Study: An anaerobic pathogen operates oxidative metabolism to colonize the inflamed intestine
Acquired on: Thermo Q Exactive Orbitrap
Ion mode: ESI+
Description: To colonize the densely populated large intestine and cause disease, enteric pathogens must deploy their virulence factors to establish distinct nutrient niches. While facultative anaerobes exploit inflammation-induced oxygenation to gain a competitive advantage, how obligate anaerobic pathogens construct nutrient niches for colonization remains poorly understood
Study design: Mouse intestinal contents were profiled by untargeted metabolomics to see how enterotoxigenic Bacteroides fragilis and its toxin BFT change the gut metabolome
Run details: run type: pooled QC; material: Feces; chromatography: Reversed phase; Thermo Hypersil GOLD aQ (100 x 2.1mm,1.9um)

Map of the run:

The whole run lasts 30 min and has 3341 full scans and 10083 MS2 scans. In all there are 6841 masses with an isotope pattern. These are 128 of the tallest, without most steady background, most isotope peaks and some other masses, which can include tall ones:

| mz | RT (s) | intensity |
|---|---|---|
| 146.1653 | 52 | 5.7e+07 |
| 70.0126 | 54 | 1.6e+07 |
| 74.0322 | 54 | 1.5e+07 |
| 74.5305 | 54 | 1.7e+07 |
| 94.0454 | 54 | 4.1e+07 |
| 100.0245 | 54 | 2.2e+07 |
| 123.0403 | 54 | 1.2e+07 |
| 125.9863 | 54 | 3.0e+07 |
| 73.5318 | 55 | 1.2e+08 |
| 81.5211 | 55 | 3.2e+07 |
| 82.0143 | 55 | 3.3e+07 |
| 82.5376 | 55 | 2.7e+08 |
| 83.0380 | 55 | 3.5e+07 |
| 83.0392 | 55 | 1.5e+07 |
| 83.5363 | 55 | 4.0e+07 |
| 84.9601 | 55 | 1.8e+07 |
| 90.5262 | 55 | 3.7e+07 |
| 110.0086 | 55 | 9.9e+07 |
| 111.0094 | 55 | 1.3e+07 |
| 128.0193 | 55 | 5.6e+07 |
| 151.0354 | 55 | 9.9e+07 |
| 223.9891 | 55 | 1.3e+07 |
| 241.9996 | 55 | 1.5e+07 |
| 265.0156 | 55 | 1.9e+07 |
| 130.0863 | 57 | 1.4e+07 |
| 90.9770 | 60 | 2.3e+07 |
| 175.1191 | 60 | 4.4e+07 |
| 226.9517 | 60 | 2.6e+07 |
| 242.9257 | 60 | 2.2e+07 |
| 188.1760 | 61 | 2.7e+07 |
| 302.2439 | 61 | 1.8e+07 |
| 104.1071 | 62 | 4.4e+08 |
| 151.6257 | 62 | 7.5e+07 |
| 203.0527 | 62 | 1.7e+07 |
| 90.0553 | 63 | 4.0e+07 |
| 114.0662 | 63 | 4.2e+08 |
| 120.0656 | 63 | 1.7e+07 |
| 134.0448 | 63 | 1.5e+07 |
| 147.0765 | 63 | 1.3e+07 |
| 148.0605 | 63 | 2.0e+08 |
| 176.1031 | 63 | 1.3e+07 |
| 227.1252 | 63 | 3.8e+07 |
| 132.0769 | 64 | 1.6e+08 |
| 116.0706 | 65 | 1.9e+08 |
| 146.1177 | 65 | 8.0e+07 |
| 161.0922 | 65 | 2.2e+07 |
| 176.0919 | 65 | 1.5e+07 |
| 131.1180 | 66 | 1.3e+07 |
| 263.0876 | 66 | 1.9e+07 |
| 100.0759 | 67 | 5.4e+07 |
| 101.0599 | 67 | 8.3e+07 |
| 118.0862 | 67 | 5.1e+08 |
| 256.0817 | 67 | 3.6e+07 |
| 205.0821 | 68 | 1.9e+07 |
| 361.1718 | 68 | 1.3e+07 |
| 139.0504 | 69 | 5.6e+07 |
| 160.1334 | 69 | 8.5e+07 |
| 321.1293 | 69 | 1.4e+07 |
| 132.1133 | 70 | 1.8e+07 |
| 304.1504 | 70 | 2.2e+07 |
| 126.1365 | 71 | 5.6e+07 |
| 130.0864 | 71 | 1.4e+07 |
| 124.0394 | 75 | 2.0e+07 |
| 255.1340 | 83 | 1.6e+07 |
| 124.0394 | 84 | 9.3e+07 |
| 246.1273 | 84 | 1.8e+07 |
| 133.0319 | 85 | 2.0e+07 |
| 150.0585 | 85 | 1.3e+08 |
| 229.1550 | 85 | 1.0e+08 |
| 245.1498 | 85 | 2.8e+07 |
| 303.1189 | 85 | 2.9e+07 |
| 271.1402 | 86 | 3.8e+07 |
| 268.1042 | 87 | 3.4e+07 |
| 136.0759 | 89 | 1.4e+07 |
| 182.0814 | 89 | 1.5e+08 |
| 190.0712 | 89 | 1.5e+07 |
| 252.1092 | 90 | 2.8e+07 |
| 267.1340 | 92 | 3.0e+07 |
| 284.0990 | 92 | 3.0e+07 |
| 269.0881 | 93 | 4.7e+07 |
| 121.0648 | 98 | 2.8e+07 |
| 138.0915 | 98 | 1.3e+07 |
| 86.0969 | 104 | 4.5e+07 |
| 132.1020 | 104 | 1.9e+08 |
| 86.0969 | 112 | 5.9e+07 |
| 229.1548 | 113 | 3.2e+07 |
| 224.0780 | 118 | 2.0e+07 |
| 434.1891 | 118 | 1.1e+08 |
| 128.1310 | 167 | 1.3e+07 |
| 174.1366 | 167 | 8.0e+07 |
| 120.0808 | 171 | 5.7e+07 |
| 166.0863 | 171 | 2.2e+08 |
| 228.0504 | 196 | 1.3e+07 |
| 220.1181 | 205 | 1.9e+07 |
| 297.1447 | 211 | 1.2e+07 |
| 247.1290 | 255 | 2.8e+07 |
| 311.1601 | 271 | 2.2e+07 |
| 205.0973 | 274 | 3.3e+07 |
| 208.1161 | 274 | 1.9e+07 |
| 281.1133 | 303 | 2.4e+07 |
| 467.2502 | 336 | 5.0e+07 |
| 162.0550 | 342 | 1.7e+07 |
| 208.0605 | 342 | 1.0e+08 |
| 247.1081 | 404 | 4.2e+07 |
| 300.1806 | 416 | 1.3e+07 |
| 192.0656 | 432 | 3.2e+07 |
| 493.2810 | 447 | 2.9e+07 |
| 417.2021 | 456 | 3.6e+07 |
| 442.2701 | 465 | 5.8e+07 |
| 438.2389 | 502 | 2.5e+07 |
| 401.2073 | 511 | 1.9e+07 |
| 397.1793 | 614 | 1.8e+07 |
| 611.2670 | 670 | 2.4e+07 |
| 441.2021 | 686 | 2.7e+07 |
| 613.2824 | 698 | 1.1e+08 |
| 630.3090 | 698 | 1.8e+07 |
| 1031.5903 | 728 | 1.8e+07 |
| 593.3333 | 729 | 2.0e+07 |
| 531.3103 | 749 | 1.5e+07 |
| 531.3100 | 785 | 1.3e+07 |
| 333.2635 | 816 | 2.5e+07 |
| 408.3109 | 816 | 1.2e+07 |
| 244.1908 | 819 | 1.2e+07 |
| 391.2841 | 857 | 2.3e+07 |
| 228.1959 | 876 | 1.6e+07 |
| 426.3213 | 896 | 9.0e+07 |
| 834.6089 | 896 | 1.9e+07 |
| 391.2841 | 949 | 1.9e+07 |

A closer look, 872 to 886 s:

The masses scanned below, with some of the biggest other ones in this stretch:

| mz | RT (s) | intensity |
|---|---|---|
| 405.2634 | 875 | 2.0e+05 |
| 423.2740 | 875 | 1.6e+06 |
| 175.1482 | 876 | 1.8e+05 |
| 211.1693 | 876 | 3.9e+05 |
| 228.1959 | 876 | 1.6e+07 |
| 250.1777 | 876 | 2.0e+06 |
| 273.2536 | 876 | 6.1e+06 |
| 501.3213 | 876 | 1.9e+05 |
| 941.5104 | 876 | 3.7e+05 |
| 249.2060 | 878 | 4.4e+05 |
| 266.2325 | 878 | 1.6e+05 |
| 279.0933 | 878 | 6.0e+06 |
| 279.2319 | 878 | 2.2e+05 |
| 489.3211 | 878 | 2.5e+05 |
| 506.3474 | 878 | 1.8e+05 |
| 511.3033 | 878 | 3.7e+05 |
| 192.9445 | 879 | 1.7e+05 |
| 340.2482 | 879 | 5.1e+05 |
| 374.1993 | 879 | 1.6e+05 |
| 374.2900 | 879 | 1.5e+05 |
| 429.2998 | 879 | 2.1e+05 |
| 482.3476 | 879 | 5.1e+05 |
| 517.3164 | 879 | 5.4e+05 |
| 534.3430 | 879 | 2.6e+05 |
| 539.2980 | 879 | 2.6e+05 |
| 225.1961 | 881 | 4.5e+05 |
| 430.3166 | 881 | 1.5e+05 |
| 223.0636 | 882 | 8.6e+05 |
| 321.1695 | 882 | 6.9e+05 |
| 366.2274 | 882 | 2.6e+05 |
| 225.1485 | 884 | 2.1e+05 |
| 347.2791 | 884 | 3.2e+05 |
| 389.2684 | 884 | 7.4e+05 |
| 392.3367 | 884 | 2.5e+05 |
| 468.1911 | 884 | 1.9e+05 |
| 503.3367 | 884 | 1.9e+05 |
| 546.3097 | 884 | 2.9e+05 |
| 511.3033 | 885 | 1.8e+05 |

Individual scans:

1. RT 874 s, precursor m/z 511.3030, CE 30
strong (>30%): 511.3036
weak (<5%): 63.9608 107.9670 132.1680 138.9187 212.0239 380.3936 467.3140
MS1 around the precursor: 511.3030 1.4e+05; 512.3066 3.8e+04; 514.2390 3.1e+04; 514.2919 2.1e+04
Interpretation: The ion is C29H44NaO6+. This ion alone may not settle the call.

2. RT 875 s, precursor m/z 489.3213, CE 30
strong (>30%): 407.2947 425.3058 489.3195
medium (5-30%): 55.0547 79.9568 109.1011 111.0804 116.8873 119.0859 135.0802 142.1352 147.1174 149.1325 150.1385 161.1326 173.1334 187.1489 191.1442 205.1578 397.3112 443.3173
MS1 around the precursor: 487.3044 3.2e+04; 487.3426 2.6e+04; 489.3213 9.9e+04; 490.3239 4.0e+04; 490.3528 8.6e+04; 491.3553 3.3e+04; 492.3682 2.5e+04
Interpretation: Comes out with scan 1, and together they fit one molecule, C29H44O6, as [M+Na]+ there and [M+H]+ here. The ion is then C29H45O6+.
Peaks:
- 489.3195: precursor
- 443.3173: C28H43O4+ (CH2O2 lost)
- 425.3058: C28H41O3+ (CH2O2 + H2O lost)
- 407.2947: C28H39O2+
- 397.3112: C27H41O2+ (C2H4O4 lost)
- 191.1442: C13H19O+
- 187.1489: C14H19+
- 173.1334: C13H17+
- 161.1326: C12H17+
- 149.1325: C11H17+
- 147.1174: C11H15+
- 135.0802: C9H11O+
- 119.0859: C9H11+
- 111.0804: C7H11O+
- 109.1011: C8H13+
- 55.0547: C4H7+
Ranked candidates for C29H44O6 [M+H]+:
- CC1(C)CCC2(C(=O)O)CCC3=C(CCC4C3(C)CCC3C4(C)CC(O)C(O)C3(C)C(=O)O)C2C1: 0.44
- CC1CCC2(C(=O)O)CCC3(C)C(=CCC4C5CCC(O)C(C)(C(=O)O)C5CCC43C)C2C1(C)O: 0.05
- other: 0.51

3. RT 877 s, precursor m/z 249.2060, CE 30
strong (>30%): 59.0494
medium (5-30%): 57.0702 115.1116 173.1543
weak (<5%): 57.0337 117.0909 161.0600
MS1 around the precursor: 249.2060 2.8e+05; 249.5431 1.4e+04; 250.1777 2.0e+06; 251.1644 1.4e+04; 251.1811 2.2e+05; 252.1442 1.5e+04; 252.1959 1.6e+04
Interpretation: The ion is C13H29O4+. Class: Organooxygen compounds.
Peaks:
- 173.1543: C10H21O2+ (C3H8O2 lost)
- 115.1116: C7H15O+
- 59.0494: C3H7O+
- 57.0702: C4H9+

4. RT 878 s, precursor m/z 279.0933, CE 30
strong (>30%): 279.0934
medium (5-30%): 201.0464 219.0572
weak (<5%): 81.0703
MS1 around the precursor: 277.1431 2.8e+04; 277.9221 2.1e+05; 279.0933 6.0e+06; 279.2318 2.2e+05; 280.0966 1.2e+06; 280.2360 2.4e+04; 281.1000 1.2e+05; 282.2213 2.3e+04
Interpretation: [M+H]+ of C18H15OP, probably Triphenylphosphine oxide, O=P(c1ccccc1)(c1ccccc1)c1ccccc1. Class: Benzene and substituted derivatives.
Peaks:
- 279.0934: precursor
- 201.0464: C12H10OP+ (piece *P(=O)(c1ccccc1)c1ccccc1)
Ranked candidates for C18H15OP [M+H]+:
- Triphenylphosphine oxide, O=P(c1ccccc1)(c1ccccc1)c1ccccc1: 0.90
- other: 0.10

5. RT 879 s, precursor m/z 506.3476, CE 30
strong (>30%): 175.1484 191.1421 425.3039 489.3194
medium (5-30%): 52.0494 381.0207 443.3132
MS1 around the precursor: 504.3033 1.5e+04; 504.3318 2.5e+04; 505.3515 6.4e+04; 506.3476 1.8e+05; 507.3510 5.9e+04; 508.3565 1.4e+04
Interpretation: Appears at about the same time as scan 1, and the two masses fit one molecule, C29H44O6, as [M+Na]+ there and [M+NH4]+ here. That would make the ion C29H48NO6+.

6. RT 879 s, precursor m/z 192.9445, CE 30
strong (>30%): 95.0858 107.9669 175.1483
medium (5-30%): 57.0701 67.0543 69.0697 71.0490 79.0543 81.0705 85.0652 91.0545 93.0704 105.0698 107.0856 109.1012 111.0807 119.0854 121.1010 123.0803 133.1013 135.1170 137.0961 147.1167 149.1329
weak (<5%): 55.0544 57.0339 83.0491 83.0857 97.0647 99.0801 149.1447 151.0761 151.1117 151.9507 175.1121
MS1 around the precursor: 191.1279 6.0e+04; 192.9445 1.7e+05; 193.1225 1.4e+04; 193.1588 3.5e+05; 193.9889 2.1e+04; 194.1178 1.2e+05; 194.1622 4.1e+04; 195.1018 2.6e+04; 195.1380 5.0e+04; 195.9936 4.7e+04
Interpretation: Not annotated. The spectrum may be mixed.

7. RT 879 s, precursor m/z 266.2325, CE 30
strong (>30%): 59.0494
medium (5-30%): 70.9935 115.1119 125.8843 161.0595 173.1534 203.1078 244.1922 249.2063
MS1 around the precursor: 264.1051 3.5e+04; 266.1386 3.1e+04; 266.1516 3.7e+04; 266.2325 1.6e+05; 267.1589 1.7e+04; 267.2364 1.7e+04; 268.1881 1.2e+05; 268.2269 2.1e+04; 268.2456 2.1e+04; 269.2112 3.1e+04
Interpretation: [M+NH4]+ of C13H28O4; a weak lead is Tri(propylene glycol) butyl ether, CCCCOCC(C)OCC(C)OCC(C)O or something close to it. Class: Organooxygen compounds.
Peaks:
- 249.2063: C13H29O4+ (NH3 lost)
- 173.1534: C10H21O2+
- 115.1119: C7H15O+
- 59.0494: C3H7O+
Ranked candidates for C13H28O4 [M+NH4]+:
- Tri(propylene glycol) butyl ether, CCCCOCC(C)OCC(C)OCC(C)O: 0.36
- 3-[3-(3-butoxypropoxy)propoxy]propan-1-ol, CCCCOCCCOCCCOCCCO: 0.14
- other: 0.50

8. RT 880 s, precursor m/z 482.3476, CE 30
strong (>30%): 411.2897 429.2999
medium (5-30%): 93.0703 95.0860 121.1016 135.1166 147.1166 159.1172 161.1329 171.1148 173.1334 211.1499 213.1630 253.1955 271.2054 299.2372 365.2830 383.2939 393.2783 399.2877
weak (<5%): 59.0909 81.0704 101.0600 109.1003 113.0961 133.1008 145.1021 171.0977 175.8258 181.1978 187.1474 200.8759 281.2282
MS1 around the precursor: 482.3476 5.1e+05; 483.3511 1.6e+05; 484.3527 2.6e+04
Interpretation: Likely formula C27H44O6 ([M+NH4]+, ion C27H48NO6+). Class: Steroids and steroid derivatives.
Peaks:
- 429.2999: C27H41O4+ (2 H2O + NH3 lost)
- 411.2897: C27H39O3+
- 393.2783: C27H37O2+
- 383.2939: C26H39O2+
- 253.1955: C19H25+
- 213.1630: C16H21+
- 187.1474: C14H19+
- 173.1334: C13H17+
- 161.1329: C12H17+
- 159.1172: C12H15+
- 147.1166: C11H15+
- 145.1021: C11H13+
- 135.1166: C10H15+
- 133.1008: C10H13+
- 121.1016: C9H13+
- 113.0961: C7H13O+
- 109.1003: C8H13+
- 101.0600: C5H9O2+
- 95.0860: C7H11+
- 93.0703: C7H9+

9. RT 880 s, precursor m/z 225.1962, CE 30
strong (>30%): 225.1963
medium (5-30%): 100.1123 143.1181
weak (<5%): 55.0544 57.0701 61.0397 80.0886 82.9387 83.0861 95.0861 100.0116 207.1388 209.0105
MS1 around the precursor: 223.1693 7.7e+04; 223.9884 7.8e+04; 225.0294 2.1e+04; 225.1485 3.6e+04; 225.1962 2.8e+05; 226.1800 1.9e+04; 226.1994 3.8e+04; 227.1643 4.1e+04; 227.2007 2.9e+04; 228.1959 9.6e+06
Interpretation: Dicyclohexylurea, O=C(NC1CCCCC1)NC1CCCCC1; C13H24N2O, [M+H]+. No standard was run. Class: Organic carbonic acids and derivatives.
Peaks:
- 225.1963: precursor
- 143.1181: C7H15N2O+ (piece *NC(=O)NC1CCCCC1)
- 100.1123: C6H14N+ (piece *NC1CCCCC1)
- 83.0861: C6H11+ (piece *C1CCCCC1)
Ranked candidates for C13H24N2O [M+H]+:
- Dicyclohexylurea, O=C(NC1CCCCC1)NC1CCCCC1: 0.97
- other: 0.03

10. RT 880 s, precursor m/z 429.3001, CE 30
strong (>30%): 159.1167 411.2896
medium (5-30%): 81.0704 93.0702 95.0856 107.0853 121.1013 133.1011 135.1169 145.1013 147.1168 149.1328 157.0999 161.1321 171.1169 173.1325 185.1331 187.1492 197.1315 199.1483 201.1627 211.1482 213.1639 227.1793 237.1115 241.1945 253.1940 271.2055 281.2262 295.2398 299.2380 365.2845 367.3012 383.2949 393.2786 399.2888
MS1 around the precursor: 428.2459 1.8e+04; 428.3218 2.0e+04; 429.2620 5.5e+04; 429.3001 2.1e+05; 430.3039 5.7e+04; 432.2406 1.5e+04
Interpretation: Appears at about the same time as scan 8, and together they fit one molecule, C27H44O6, as [M+NH4]+ there and [M+H-2H2O]+ here. So this ion is probably C27H41O4+.
Peaks:
- 411.2896: C27H39O3+ (H2O lost)
- 399.2888: C26H39O3+ (CH2O lost)
- 393.2786: C27H37O2+ (2 H2O lost)
- 383.2949: C26H39O2+ (CH2O2 lost)
- 365.2845: C26H37O+ (CH2O2 + H2O lost)
- 299.2380: C21H31O+
- 281.2262: C21H29+
- 271.2055: C19H27O+
- 241.1945: C18H25+
- 237.1115: C13H17O4+
- 227.1793: C17H23+
- 213.1639: C16H21+
- 211.1482: C16H19+
- 199.1483: C15H19+
- 187.1492: C14H19+
- 185.1331: C14H17+
- 173.1325: C13H17+
- 171.1169: C13H15+
- 161.1321: C12H17+
- 159.1167: C12H15+
- 149.1328: C11H17+
- 147.1168: C11H15+
- 145.1013: C11H13+
- 135.1169: C10H15+
- 133.1011: C10H13+
- 121.1013: C9H13+
- 107.0853: C8H11+
- 95.0856: C7H11+
- 93.0702: C7H9+
- 81.0704: C6H9+

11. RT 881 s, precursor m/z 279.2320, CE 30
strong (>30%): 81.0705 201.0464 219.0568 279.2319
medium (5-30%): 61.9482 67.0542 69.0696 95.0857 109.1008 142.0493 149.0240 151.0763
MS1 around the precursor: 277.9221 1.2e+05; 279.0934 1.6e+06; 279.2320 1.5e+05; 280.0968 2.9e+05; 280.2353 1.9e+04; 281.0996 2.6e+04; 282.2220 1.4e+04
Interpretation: The ion is C18H31O2+. The spectrum may be mixed.

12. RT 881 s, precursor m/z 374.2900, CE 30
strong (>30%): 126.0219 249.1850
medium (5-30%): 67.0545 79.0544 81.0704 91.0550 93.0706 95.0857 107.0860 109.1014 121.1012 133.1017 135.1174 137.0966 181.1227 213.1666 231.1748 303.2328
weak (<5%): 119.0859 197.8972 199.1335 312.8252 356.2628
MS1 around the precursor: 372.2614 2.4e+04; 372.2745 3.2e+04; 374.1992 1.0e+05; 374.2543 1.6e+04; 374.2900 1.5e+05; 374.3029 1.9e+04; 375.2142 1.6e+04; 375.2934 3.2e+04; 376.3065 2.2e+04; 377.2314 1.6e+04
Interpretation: Ion formula probably C20H40NO5+. The call may need more than this one scan.

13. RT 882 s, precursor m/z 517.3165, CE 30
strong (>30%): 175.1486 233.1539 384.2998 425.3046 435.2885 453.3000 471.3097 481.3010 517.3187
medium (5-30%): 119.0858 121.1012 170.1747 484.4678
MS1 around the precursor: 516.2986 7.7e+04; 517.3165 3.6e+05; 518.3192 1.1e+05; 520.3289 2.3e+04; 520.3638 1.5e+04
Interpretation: Likely formula C30H44O7 ([M+H]+, ion C30H45O7+).
Peaks:
- 517.3187: precursor
- 471.3097: C29H43O5+ (CH2O2 lost)
- 453.3000: C29H41O4+ (CH2O2 + H2O lost)
- 435.2885: C29H39O3+
- 425.3046: C28H41O3+ (C2H4O4 lost)
- 233.1539: C15H21O2+
- 175.1486: C13H19+
- 121.1012: C9H13+
- 119.0858: C9H11+
Ranked candidates for C30H44O7 [M+H]+:
- C=C(C)C1CCC2(C(=O)O)CCC3(C(=O)O)C(CCC4C5(C)C(C(=O)O)C(O)C(C)(C)C5CCC43C)C12: 0.16
- CC1(C(=O)O)CCC2(C)CCC3(C)C(=CC(=O)C4C(C)(CC(=O)O)C(C(C)(C)C(=O)O)CCC43C)C2C1: 0.14
- CC1(C)CCC2(C(=O)O)CCC3(C)C(=CCC4C5(C)CC(=O)OCC(C)(C(=O)O)C5CCC43C)C2C1O: 0.03
- other: 0.67

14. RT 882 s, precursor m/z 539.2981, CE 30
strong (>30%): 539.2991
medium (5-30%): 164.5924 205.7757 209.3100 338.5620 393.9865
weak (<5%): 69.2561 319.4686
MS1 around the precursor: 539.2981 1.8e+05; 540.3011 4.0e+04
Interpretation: Comes out with scan 13, and the two masses fit one molecule, C30H44O7, as [M+H]+ there and [M+Na]+ here. That would make the ion C30H44NaO7+.

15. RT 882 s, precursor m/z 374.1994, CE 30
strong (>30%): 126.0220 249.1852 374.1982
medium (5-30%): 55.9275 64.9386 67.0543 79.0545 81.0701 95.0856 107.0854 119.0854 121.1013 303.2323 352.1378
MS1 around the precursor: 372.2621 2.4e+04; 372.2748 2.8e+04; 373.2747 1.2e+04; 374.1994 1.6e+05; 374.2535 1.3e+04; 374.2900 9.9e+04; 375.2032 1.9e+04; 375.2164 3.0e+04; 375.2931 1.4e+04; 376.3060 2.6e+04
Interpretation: By mass alone: 121.1013 C9H13+, 119.0854 C9H11+, 107.0854 C8H11+, 95.0856 C7H11+, 81.0701 C6H9+, 79.0545 C6H7+, 67.0543 C5H7+. Ranked ion formulas (unconfirmed): C18H32NO5S+, score 0.35; C20H29N3O2P+, score 0.12.

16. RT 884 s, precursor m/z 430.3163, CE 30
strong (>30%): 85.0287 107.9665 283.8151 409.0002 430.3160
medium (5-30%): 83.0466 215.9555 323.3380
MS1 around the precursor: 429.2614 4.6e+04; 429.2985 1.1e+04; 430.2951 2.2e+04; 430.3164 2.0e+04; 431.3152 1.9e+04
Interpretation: The ion is C23H44NO6+. This scan alone may not settle the call. The spectrum may be mixed.

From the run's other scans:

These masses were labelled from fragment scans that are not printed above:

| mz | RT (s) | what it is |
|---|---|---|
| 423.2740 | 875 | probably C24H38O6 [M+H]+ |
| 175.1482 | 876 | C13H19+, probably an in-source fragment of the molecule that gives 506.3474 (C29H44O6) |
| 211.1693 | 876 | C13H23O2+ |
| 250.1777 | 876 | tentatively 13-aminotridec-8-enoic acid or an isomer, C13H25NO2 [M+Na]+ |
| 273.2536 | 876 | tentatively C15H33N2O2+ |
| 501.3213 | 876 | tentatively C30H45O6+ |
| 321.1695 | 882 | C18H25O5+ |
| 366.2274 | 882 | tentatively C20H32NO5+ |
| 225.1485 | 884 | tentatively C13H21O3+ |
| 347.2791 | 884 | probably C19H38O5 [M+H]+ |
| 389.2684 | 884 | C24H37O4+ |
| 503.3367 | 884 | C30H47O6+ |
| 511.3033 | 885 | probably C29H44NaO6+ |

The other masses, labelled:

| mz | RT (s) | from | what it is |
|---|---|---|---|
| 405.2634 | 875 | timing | probably [M+H-H2O]+ of the molecule that gives 423.2740 (C24H38O6) |
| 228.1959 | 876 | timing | probably [M+H]+ of the molecule that gives 250.1777 (tentatively 13-aminotridec-8-enoic acid or an isomer) |
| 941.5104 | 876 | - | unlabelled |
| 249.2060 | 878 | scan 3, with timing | probably [M+H]+ of the molecule that gives 266.2325 (tentatively Tri(propylene glycol) butyl ether or an isomer), usually a lab contaminant |
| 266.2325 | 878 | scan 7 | tentatively Tri(propylene glycol) butyl ether or an isomer, C13H28O4 [M+NH4]+, usually a lab contaminant |
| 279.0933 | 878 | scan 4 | likely Triphenylphosphine oxide, C18H15OP [M+H]+, usually a lab contaminant |
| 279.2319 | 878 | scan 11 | probably C18H31O2+ (the spectrum may be mixed) |
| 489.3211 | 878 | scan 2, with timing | probably [M+H]+ of the molecule that gives 506.3474 (C29H44O6) |
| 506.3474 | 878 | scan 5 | probably C29H44O6 [M+NH4]+ |
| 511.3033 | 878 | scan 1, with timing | probably [M+Na]+ of the molecule that gives 506.3474 (C29H44O6) |
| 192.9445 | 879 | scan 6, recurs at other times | unlabelled (perhaps background, or a peak's tail) |
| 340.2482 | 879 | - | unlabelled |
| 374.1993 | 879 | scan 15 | unlabelled |
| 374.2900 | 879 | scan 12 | tentatively C20H40NO5+ |
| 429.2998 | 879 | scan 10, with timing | probably [M+H-2H2O]+ of the molecule that gives 482.3476 (C27H44O6) |
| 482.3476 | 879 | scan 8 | probably C27H44O6 [M+NH4]+ |
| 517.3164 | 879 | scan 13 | probably C30H44O7 [M+H]+ |
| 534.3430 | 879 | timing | probably [M+NH4]+ of the molecule that gives 517.3164 (C30H44O7) |
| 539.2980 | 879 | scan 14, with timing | probably [M+Na]+ of the molecule that gives 517.3164 (C30H44O7) |
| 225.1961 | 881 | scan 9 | Dicyclohexylurea, C13H24N2O [M+H]+, usually a lab contaminant |
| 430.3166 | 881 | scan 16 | probably C23H44NO6+ (the spectrum may be mixed) |
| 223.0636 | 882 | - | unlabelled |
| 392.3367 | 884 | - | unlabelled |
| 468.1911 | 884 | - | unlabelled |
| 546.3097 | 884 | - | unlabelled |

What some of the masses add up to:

- At 875 s, 2 masses probably come from one molecule, C24H38O6: 423.2740 [M+H]+ and 405.2634 [M+H-H2O]+.
- At 876 s, 2 masses probably come from one molecule, tentatively 13-aminotridec-8-enoic acid or an isomer (C13H25NO2): 250.1777 [M+Na]+ and 228.1959 [M+H]+.
- At 878 s, 2 masses probably come from one molecule, tentatively Tri(propylene glycol) butyl ether or an isomer (C13H28O4), usually a lab contaminant: 266.2325 [M+NH4]+ and 249.2060 [M+H]+.
- At 878 s, 4 masses probably come from one molecule, C29H44O6: 506.3474 [M+NH4]+, 489.3211 [M+H]+, 511.3033 [M+Na]+ and 175.1482 fragment.
- At 879 s, 3 masses probably come from one molecule, C30H44O7: 517.3164 [M+H]+, 539.2980 [M+Na]+ and 534.3430 [M+NH4]+.
- At 879 s, 2 masses probably come from one molecule, C27H44O6: 482.3476 [M+NH4]+ and 429.2998 [M+H-2H2O]+.